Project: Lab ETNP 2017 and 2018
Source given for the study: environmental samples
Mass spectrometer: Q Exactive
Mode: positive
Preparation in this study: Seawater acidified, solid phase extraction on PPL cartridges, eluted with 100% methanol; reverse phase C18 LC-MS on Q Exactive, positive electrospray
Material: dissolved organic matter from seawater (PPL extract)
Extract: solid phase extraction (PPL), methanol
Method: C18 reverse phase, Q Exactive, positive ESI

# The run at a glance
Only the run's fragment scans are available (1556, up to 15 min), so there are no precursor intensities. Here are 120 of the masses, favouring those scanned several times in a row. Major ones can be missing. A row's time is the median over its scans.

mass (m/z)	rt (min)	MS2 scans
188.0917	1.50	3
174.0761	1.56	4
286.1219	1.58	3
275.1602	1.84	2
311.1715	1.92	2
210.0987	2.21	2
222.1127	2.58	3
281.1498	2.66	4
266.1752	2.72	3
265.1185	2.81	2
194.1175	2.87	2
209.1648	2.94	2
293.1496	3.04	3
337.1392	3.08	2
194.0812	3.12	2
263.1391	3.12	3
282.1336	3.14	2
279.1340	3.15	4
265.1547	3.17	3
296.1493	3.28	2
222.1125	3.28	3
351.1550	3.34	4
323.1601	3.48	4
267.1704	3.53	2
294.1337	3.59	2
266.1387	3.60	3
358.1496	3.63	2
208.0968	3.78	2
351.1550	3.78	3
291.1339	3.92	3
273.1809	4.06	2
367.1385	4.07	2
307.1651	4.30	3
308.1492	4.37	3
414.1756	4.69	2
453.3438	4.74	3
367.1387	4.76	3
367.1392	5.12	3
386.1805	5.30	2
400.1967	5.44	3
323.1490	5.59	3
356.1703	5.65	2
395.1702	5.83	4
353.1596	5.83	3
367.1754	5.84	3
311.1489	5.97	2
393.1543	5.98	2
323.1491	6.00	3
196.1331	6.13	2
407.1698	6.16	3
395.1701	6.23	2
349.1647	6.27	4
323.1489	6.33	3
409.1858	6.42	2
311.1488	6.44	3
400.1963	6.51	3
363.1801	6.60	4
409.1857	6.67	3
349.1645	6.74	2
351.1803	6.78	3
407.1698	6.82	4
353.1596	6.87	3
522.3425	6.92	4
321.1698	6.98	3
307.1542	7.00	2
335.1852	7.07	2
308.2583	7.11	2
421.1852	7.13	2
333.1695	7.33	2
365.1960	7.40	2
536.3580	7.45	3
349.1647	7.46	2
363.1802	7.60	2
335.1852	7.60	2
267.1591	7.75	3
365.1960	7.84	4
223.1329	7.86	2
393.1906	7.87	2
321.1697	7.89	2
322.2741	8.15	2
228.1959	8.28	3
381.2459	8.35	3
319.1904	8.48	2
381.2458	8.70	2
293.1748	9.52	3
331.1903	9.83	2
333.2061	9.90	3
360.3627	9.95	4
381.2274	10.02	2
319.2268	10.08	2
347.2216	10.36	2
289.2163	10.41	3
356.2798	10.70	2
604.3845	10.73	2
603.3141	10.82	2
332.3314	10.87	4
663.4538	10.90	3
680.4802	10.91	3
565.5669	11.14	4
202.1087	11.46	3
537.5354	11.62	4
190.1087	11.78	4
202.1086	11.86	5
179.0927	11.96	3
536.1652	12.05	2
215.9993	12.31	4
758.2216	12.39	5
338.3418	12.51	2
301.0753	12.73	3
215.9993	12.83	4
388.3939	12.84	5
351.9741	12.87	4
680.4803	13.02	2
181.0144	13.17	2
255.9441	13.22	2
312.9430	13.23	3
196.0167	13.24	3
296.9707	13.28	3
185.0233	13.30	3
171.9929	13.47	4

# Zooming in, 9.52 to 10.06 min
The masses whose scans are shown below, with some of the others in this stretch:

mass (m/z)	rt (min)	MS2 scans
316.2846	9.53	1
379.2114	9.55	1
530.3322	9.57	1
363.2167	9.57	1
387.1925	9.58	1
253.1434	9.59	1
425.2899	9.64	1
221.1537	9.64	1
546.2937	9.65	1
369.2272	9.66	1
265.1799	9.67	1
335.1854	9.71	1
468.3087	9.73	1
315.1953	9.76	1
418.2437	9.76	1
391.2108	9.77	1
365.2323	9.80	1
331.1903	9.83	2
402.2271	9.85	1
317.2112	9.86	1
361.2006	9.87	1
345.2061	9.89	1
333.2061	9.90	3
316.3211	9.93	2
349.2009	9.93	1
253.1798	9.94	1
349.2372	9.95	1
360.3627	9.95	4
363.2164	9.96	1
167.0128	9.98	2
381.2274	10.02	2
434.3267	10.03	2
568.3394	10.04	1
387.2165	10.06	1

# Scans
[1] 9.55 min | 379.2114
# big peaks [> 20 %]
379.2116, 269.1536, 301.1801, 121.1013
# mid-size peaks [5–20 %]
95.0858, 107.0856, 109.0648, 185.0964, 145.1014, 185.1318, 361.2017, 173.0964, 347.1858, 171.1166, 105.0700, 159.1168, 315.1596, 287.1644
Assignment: Ion formula C21H31O6+; adduct and structure open. (p = 1.00).
Peaks:
95.0858 C7H11+
105.0700 C8H9+
107.0856 C8H11+
109.0648 C7H9O+
121.1013 C9H13+
145.1014 C11H13+
159.1168 C12H15+
171.1166 C13H15+
173.0964 C12H13O+
185.0964 C13H13O+ loss of C8H18O5
185.1318 C14H17+ loss of C7H14O6
269.1536 C18H21O2+
287.1644 C18H23O3+ loss of C3H8O3
301.1801 C19H25O3+ loss of C2H6O3
315.1596 C19H23O4+
347.1858 C20H27O5+ loss of CH4O
361.2017 C21H29O5+ loss of H2O
379.2116 C21H31O6+ (precursor)

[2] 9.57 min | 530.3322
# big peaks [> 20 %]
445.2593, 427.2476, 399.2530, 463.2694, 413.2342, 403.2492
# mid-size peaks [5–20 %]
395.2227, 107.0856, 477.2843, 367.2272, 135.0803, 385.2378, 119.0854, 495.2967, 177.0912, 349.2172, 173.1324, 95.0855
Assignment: Ion C27H48NO9+, likely [M+NH4]+ of C27H44O9; structure open. (p = 0.95).
Peaks:
95.0855 C7H11+
107.0856 C8H11+
119.0854 C9H11+
135.0803 C9H11O+
173.1324 C13H17+
177.0912 C11H13O2+
367.2272 C24H31O3+
385.2378 C24H33O4+
399.2530 C25H35O4+
403.2492 C24H35O5+
427.2476 C26H35O5+
445.2593 C26H37O6+
463.2694 C26H39O7+
477.2843 C27H41O7+ loss of 2 H2O + NH3
495.2967 C27H43O8+ loss of H2O + NH3

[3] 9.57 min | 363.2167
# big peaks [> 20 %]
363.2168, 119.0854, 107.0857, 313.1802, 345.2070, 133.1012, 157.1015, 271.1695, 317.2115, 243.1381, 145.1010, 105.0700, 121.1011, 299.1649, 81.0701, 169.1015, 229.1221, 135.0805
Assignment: Ion formula C21H31O5+; adduct and structure open. (p = 1.00).
Peaks:
81.0701 C6H9+
105.0700 C8H9+
107.0857 C8H11+
119.0854 C9H11+
121.1011 C9H13+
133.1012 C10H13+
135.0805 C9H11O+
145.1010 C11H13+
157.1015 C12H13+
169.1015 C13H13+ loss of C8H18O5
229.1221 C15H17O2+ loss of C6H14O3
243.1381 C16H19O2+ loss of C5H12O3
271.1695 C18H23O2+ loss of C3H8O3
299.1649 C19H23O3+
313.1802 C20H25O3+
317.2115 C20H29O3+ loss of CH2O2
345.2070 C21H29O4+ loss of H2O
363.2168 C21H31O5+ (precursor)

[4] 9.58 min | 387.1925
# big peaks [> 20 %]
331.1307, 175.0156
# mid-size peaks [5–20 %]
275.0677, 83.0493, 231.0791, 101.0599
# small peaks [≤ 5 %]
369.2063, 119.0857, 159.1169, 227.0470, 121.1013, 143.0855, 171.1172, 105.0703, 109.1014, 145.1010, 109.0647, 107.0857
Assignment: Best ion formula, uncertain: C21H27N2O5+.

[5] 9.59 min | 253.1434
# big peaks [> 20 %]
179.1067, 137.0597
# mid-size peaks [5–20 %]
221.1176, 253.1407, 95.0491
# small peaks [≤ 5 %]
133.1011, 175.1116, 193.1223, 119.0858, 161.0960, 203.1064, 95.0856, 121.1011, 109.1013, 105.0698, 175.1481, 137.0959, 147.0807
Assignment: Ion C14H21O4+, likely [M+H]+ of C14H20O4; structure open. (p = 0.87).
Peaks:
95.0491 C6H7O+ loss of C8H14O3
119.0858 C9H11+ loss of C5H10O4
133.1011 C10H13+ loss of C4H8O4
137.0597 C8H9O2+ loss of C6H12O2
175.1116 C12H15O+ loss of C2H6O3
179.1067 C11H15O2+ loss of C3H6O2
193.1223 C12H17O2+ loss of C2H4O2
221.1176 C13H17O3+ loss of CH4O
253.1407 C14H21O4+ (precursor)

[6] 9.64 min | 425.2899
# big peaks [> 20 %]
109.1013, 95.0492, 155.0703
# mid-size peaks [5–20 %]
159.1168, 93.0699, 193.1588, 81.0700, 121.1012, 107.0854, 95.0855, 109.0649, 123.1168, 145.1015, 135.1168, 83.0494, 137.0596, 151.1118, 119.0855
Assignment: Ion formula C24H41O6+; adduct and structure open. (p = 1.00).
Peaks:
81.0700 C6H9+
83.0494 C5H7O+
93.0699 C7H9+
95.0492 C6H7O+
95.0855 C7H11+
107.0854 C8H11+
109.0649 C7H9O+
109.1013 C8H13+
119.0855 C9H11+
121.1012 C9H13+
123.1168 C9H15+
135.1168 C10H15+
137.0596 C8H9O2+
145.1015 C11H13+
151.1118 C10H15O+
155.0703 C8H11O3+
159.1168 C12H15+
193.1588 C13H21O+

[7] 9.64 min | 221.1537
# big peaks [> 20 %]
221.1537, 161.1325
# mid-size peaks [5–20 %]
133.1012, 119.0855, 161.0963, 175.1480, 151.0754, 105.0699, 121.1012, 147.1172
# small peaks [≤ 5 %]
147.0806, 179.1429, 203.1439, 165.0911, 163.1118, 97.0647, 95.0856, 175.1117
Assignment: Ion formula C14H21O2+; adduct and structure open. (p = 1.00).
Peaks:
95.0856 C7H11+ loss of C7H10O2
97.0647 C6H9O+ loss of C8H12O
105.0699 C8H9+ loss of C6H12O2
119.0855 C9H11+ loss of C5H10O2
121.1012 C9H13+ loss of C5H8O2
133.1012 C10H13+ loss of C4H8O2
147.0806 C10H11O+ loss of C4H10O
147.1172 C11H15+ loss of C3H6O2
151.0754 C9H11O2+ loss of C5H10
161.0963 C11H13O+ loss of C3H8O
161.1325 C12H17+ loss of C2H4O2
163.1118 C11H15O+ loss of C3H6O
165.0911 C10H13O2+ loss of C4H8
175.1117 C12H15O+ loss of C2H6O
175.1480 C13H19+ loss of CH2O2
179.1429 C12H19O+ loss of C2H2O
203.1439 C14H19O+ loss of H2O
221.1537 C14H21O2+ (precursor)

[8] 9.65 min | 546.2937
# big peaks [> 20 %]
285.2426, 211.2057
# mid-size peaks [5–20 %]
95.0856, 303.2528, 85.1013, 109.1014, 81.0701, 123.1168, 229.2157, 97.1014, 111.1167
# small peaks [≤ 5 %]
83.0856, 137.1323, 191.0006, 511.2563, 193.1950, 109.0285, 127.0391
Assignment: Tentatively the lipid SQMG 14:0 (C23H44O11S, [M+NH4]+). (p = 0.67).
Peaks:
81.0701 C6H9+
85.1013 C6H13+
95.0856 C7H11+
97.1014 C7H13+
109.1014 C8H13+
111.1167 C8H15+
123.1168 C9H15+
211.2057 C14H27O+
229.2157 C14H29O2+
285.2426 C17H33O3+
303.2528 C17H35O4+

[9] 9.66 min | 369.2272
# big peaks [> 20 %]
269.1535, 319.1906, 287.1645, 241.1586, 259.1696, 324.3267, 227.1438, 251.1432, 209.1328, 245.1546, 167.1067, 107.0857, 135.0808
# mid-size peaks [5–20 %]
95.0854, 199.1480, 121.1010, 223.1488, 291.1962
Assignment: Ion C20H33O6+, likely [M+H]+ of C20H32O6; structure open. (p = 0.94).
Peaks:
95.0854 C7H11+
107.0857 C8H11+
121.1010 C9H13+
135.0808 C9H11O+
167.1067 C10H15O2+
199.1480 C15H19+
223.1488 C17H19+
241.1586 C17H21O+
251.1432 C18H19O+
259.1696 C17H23O2+
269.1535 C18H21O2+
287.1645 C18H23O3+
291.1962 C18H27O3+ loss of C2H6O3
319.1906 C19H27O4+

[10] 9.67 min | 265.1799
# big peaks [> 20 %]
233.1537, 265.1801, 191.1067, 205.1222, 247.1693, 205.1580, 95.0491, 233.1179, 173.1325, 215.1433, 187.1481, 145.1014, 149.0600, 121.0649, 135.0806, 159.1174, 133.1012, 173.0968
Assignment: Ion C16H25O3+, likely [M+H]+ of C16H24O3; structure open. (p = 0.86).
Peaks:
95.0491 C6H7O+ loss of C10H18O2
121.0649 C8H9O+ loss of C8H16O2
133.1012 C10H13+ loss of C6H12O3
135.0806 C9H11O+ loss of C7H14O2
145.1014 C11H13+ loss of C5H12O3
149.0600 C9H9O2+ loss of C7H16O
159.1174 C12H15+ loss of C4H10O3
173.1325 C13H17+ loss of C3H8O3
187.1481 C14H19+ loss of C2H6O3
191.1067 C12H15O2+ loss of C4H10O
205.1222 C13H17O2+ loss of C3H8O
205.1580 C14H21O+ loss of C2H4O2
215.1433 C15H19O+
233.1537 C15H21O2+ loss of CH4O
247.1693 C16H23O2+ loss of H2O
265.1801 C16H25O3+ (precursor)

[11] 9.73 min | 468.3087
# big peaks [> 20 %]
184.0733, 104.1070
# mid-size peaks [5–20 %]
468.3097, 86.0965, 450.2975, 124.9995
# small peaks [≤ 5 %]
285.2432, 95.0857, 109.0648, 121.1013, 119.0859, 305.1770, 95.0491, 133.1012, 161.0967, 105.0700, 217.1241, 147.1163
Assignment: [M+H]+ of LPC 14:0, C22H46NO7P (rule-based lipid annotation).
Peaks:
86.0965 C5H12N+
104.1070 C5H14NO+
124.9995 C2H6O4P+
184.0733 C5H15NO4P+
450.2975 C22H45NO6P+ loss of H2O
468.3097 C22H47NO7P+ (precursor)

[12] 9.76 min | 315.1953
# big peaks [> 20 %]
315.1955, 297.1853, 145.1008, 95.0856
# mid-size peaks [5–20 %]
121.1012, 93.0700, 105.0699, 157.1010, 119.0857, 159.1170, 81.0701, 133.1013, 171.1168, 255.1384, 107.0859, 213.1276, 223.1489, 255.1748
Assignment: Ion formula C20H27O3+; adduct and structure open. (p = 1.00).
Candidates, with the chance of each:
4-Oxoretinoic acid, CC(C=CC1=C(C)C(=O)CCC1(C)C)=CC=CC(C)=CC(=O)O as [M+H]+ 16%
C=C1CCC(OO)C(=C)CCC2=C(C(C)C)C(=O)CC2(C)CC1=O as [M+H-H2O]+ 4%
not listed 80%
Peaks:
81.0701 C6H9+
93.0700 C7H9+
95.0856 C7H11+
105.0699 C8H9+
107.0859 C8H11+
119.0857 C9H11+ loss of C11H16O3
121.1012 C9H13+ loss of C11H14O3
133.1013 C10H13+ loss of C10H14O3
145.1008 C11H13+ loss of C9H14O3
157.1010 C12H13+ loss of C8H14O3
159.1170 C12H15+ loss of C8H12O3
171.1168 C13H15+ loss of C7H12O3
213.1276 C15H17O+ loss of C5H10O2
223.1489 C17H19+ loss of C3H8O3
255.1384 C17H19O2+ loss of C3H8O
255.1748 C18H23O+ loss of C2H4O2
297.1853 C20H25O2+ loss of H2O
315.1955 C20H27O3+ (precursor)

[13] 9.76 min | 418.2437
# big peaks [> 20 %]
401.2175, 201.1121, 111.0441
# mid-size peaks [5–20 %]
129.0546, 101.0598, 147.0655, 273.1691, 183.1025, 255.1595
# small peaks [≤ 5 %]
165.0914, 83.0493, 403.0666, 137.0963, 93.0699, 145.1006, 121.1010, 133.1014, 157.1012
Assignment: Ion formula C20H36NO8+; adduct and structure open. (p = 1.00).
Peaks:
101.0598 C5H9O2+
111.0441 C6H7O2+
129.0546 C6H9O3+
147.0655 C6H11O4+
165.0914 C10H13O2+
183.1025 C10H15O3+
201.1121 C10H17O4+
255.1595 C14H23O4+ loss of C6H13NO4
273.1691 C14H25O5+ loss of C6H11NO3
401.2175 C20H33O8+ loss of NH3

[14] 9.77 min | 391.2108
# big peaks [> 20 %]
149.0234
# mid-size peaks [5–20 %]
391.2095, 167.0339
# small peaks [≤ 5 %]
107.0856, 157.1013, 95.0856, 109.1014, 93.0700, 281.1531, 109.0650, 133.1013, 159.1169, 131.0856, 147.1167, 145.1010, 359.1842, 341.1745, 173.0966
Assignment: Ion C22H31O6+, likely [M+H]+ of C22H30O6; structure open. (p = 0.88).
Peaks:
149.0234 C8H5O3+
167.0339 C8H7O4+
391.2095 C22H31O6+ (precursor)

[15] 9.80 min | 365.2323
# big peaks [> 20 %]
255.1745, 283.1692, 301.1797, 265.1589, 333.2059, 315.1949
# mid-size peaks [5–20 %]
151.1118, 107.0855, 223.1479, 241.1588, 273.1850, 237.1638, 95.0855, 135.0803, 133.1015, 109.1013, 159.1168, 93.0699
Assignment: Ion C21H33O5+, likely [M+H]+ of C21H32O5; structure open. (p = 0.88).
Peaks:
93.0699 C7H9+
95.0855 C7H11+
107.0855 C8H11+
109.1013 C8H13+
133.1015 C10H13+
135.0803 C9H11O+
151.1118 C10H15O+
159.1168 C12H15+
237.1638 C18H21+
255.1745 C18H23O+
265.1589 C19H21O+
273.1850 C18H25O2+ loss of C3H8O3
283.1692 C19H23O2+
301.1797 C19H25O3+
315.1949 C20H27O3+
333.2059 C20H29O4+ loss of CH4O

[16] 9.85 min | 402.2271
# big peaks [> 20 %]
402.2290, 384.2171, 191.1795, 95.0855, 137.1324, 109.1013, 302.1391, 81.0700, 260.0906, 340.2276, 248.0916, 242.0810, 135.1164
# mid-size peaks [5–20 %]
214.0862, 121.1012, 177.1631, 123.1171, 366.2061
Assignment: Ion formula C23H32NO5+; adduct and structure open. (p = 1.00).
Peaks:
81.0700 C6H9+
95.0855 C7H11+
109.1013 C8H13+
121.1012 C9H13+
123.1171 C9H15+
135.1164 C10H15+
137.1324 C10H17+
177.1631 C13H21+
191.1795 C14H23+
214.0862 C13H12NO2+ loss of C10H20O3
242.0810 C14H12NO3+ loss of C9H20O2
248.0916 C13H14NO4+ loss of C10H18O
302.1391 C17H20NO4+ loss of C6H12O
340.2276 C22H30NO2+ loss of CH2O3
366.2061 C23H28NO3+ loss of 2 H2O
384.2171 C23H30NO4+ loss of H2O
402.2290 C23H32NO5+ (precursor)

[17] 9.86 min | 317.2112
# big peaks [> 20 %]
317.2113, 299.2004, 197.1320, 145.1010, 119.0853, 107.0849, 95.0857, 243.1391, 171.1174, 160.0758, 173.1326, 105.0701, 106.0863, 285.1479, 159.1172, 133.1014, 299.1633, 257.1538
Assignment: Ion formula C20H29O3+; adduct and structure open. (p = 1.00).
Peaks:
95.0857 C7H11+
105.0701 C8H9+
107.0849 C8H11+
119.0853 C9H11+ loss of C11H18O3
133.1014 C10H13+ loss of C10H16O3
145.1010 C11H13+ loss of C9H16O3
159.1172 C12H15+ loss of C8H14O3
171.1174 C13H15+ loss of C7H14O3
173.1326 C13H17+ loss of C7H12O3
197.1320 C15H17+ loss of C5H12O3
243.1391 C16H19O2+ loss of C4H10O
257.1538 C17H21O2+ loss of C3H8O
299.2004 C20H27O2+ loss of H2O
317.2113 C20H29O3+ (precursor)

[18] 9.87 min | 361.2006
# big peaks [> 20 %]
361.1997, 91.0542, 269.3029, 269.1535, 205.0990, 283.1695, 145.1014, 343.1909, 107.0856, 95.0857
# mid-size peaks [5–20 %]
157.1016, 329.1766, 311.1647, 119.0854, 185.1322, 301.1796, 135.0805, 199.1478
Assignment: Ion formula C21H29O5+; adduct and structure open. (p = 1.00).
Peaks:
91.0542 C7H7+
95.0857 C7H11+
107.0856 C8H11+
119.0854 C9H11+
135.0805 C9H11O+
145.1014 C11H13+
157.1016 C12H13+
185.1322 C14H17+ loss of C7H12O5
199.1478 C15H19+ loss of C6H10O5
269.1535 C18H21O2+ loss of C3H8O3
283.1695 C19H23O2+ loss of C2H6O3
301.1796 C19H25O3+ loss of C2H4O2
311.1647 C20H23O3+
343.1909 C21H27O4+ loss of H2O
361.1997 C21H29O5+ (precursor)

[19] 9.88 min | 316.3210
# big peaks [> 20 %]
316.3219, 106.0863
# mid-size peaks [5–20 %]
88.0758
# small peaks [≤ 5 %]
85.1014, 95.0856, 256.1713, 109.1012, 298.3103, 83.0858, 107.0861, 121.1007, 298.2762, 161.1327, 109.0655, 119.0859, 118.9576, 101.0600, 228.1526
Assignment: Ion formula C19H42NO2+; adduct and structure open. (p = 1.00).
Peaks:
83.0858 C6H11+
85.1014 C6H13+
95.0856 C7H11+
107.0861 C8H11+
109.1012 C8H13+
121.1007 C9H13+
298.3103 C19H40NO+ loss of H2O
316.3219 C19H42NO2+ (precursor)

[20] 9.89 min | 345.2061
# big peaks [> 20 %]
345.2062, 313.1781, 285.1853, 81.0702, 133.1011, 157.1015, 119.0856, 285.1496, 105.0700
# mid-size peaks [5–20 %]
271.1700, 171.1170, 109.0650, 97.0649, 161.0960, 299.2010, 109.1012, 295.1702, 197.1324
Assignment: Ion formula C21H29O4+; adduct and structure open. (p = 1.00).
Peaks:
81.0702 C6H9+
97.0649 C6H9O+
105.0700 C8H9+
109.0650 C7H9O+
109.1012 C8H13+
119.0856 C9H11+
133.1011 C10H13+
157.1015 C12H13+ loss of C9H16O4
161.0960 C11H13O+ loss of C10H16O3
171.1170 C13H15+ loss of C8H14O4
197.1324 C15H17+ loss of C6H12O4
271.1700 C18H23O2+ loss of C3H6O2
285.1496 C18H21O3+ loss of C3H8O
285.1853 C19H25O2+ loss of C2H4O2
295.1702 C20H23O2+
299.2010 C20H27O2+ loss of CH2O2
345.2062 C21H29O4+ (precursor)

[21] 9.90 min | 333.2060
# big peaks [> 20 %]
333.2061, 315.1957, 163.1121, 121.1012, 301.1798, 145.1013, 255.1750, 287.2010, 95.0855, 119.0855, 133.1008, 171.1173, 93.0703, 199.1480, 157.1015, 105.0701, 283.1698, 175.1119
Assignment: Ion formula C20H29O4+; adduct and structure open. (p = 1.00).
Peaks:
93.0703 C7H9+
95.0855 C7H11+
105.0701 C8H9+
119.0855 C9H11+
121.1012 C9H13+
133.1008 C10H13+
145.1013 C11H13+ loss of C9H16O4
157.1015 C12H13+ loss of C8H16O4
163.1121 C11H15O+ loss of C9H14O3
171.1173 C13H15+ loss of C7H14O4
175.1119 C12H15O+ loss of C8H14O3
199.1480 C15H19+ loss of C5H10O4
255.1750 C18H23O+ loss of C2H6O3
283.1698 C19H23O2+
287.2010 C19H27O2+ loss of CH2O2
301.1798 C19H25O3+ loss of CH4O
315.1957 C20H27O3+ loss of H2O
333.2061 C20H29O4+ (precursor)

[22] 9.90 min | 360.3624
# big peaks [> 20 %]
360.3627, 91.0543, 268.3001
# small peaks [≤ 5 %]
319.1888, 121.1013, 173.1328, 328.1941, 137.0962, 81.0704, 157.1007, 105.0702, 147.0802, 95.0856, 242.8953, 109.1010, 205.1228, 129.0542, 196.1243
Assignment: [M]+ of C25H46N: Cetalkonium, CCCCCCCCCCCCCCCC[N+](C)(C)Cc1ccccc1, or an isomer much like it. (p = 0.95). Likely class: Benzene and substituted derivatives.
Peaks:
91.0543 C7H7+
268.3001 C18H38N+ loss of C7H8
360.3627 C25H46N+ (precursor)

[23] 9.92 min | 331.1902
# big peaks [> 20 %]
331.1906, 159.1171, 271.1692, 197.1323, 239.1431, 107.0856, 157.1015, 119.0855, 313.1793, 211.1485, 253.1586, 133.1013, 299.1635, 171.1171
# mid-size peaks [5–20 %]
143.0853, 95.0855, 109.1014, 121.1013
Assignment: Ion formula C20H27O4+; adduct and structure open. (p = 1.00).
Peaks:
95.0855 C7H11+
107.0856 C8H11+
109.1014 C8H13+
119.0855 C9H11+
121.1013 C9H13+
133.1013 C10H13+ loss of C10H14O4
143.0853 C11H11+ loss of C9H16O4
157.1015 C12H13+ loss of C8H14O4
159.1171 C12H15+ loss of C8H12O4
171.1171 C13H15+ loss of C7H12O4
197.1323 C15H17+ loss of C5H10O4
211.1485 C16H19+ loss of C4H8O4
239.1431 C17H19O+ loss of C3H8O3
253.1586 C18H21O+ loss of C2H6O3
271.1692 C18H23O2+ loss of C2H4O2
299.1635 C19H23O3+ loss of CH4O
313.1793 C20H25O3+ loss of H2O
331.1906 C20H27O4+ (precursor)

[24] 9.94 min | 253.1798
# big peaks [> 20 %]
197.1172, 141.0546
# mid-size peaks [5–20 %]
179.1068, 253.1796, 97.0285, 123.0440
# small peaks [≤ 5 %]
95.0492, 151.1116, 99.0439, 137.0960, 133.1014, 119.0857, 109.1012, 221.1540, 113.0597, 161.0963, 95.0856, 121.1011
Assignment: Ion C15H25O3+, likely [M+H]+ of C15H24O3; structure open. (p = 0.93).
Candidates for C15H24O3 [M+H]+, with the chance of each:
5,7-ditert-butyl-8-oxabicyclo[3.2.1]octane-3,6-dione, CC(C)(C)C1C(=O)C2(C(C)(C)C)CC(=O)CC1O2 9%
CC(C)(C)CC(=O)C=CC=CC(=O)OC(C)(C)C (in silico) 4%
not listed 87%
Peaks:
97.0285 C5H5O2+ loss of C10H20O
123.0440 C7H7O2+ loss of C8H18O
141.0546 C7H9O3+ loss of C8H16
179.1068 C11H15O2+ loss of C4H10O
197.1172 C11H17O3+ loss of C4H8
253.1796 C15H25O3+ (precursor)

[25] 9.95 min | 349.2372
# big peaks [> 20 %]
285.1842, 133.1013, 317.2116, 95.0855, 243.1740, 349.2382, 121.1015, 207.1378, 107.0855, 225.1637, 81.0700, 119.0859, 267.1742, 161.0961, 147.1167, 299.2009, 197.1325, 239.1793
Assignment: Ion formula C21H33O4+; adduct and structure open. (p = 1.00).
Peaks:
81.0700 C6H9+
95.0855 C7H11+
107.0855 C8H11+
119.0859 C9H11+
121.1015 C9H13+
133.1013 C10H13+
147.1167 C11H15+
161.0961 C11H13O+ loss of C10H20O3
207.1378 C13H19O2+ loss of C8H14O2
239.1793 C18H23+
243.1740 C17H23O+ loss of C4H10O3
267.1742 C19H23O+
285.1842 C19H25O2+
299.2009 C20H27O2+
317.2116 C20H29O3+ loss of CH4O
349.2382 C21H33O4+ (precursor)

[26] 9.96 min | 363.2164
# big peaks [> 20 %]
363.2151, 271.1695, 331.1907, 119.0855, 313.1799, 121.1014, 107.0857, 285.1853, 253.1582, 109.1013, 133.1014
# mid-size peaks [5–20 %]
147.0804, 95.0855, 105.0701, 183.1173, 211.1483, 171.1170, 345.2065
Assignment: Ion formula C21H31O5+; adduct and structure open. (p = 1.00).
Peaks:
95.0855 C7H11+
105.0701 C8H9+
107.0857 C8H11+
109.1013 C8H13+
119.0855 C9H11+
121.1014 C9H13+
133.1014 C10H13+
147.0804 C10H11O+
171.1170 C13H15+ loss of C8H16O5
183.1173 C14H15+ loss of C7H16O5
211.1483 C16H19+ loss of C5H12O5
253.1582 C18H21O+
271.1695 C18H23O2+ loss of C3H8O3
285.1853 C19H25O2+ loss of C2H6O3
313.1799 C20H25O3+
331.1907 C20H27O4+ loss of CH4O
345.2065 C21H29O4+ loss of H2O
363.2151 C21H31O5+ (precursor)

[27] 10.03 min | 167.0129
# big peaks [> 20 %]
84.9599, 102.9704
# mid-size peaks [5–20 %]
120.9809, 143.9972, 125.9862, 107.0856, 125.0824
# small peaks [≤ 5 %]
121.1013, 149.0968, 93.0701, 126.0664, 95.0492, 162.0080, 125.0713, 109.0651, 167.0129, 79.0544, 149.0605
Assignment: Reads as inorganic or metal-containing ion. (p = 0.80)

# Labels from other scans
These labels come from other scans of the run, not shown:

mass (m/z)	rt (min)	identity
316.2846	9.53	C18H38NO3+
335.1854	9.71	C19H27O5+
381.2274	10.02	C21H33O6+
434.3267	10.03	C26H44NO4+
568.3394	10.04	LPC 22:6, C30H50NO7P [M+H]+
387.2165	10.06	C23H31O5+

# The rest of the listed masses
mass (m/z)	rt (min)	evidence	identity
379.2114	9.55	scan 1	C21H31O6+
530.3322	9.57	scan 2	probably C27H44O9 [M+NH4]+
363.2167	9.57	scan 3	C21H31O5+
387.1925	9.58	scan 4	tentatively C21H27N2O5+
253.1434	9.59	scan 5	probably C14H20O4 [M+H]+
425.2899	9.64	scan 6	C24H41O6+
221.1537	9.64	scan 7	C14H21O2+
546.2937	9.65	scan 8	tentatively SQMG 14:0, C23H44O11S [M+NH4]+
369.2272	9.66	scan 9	probably C20H32O6 [M+H]+
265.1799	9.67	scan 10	probably C16H24O3 [M+H]+
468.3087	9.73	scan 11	LPC 14:0, C22H46NO7P [M+H]+
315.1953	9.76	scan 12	C20H27O3+
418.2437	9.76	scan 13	C20H36NO8+
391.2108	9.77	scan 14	probably C22H30O6 [M+H]+
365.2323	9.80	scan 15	probably C21H32O5 [M+H]+
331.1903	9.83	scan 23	C20H27O4+
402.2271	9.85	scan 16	C23H32NO5+
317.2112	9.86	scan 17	C20H29O3+
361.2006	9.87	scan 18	C21H29O5+
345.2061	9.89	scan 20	C21H29O4+
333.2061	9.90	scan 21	C20H29O4+
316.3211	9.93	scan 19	C19H42NO2+
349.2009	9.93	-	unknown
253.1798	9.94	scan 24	probably C15H24O3 [M+H]+
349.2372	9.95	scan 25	C21H33O4+
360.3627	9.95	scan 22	Cetalkonium or an isomer, C25H46N [M]+, usually a lab contaminant
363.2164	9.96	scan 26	C21H31O5+
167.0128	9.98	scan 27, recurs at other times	probably an inorganic or metal-containing ion (perhaps background, or a peak's tail)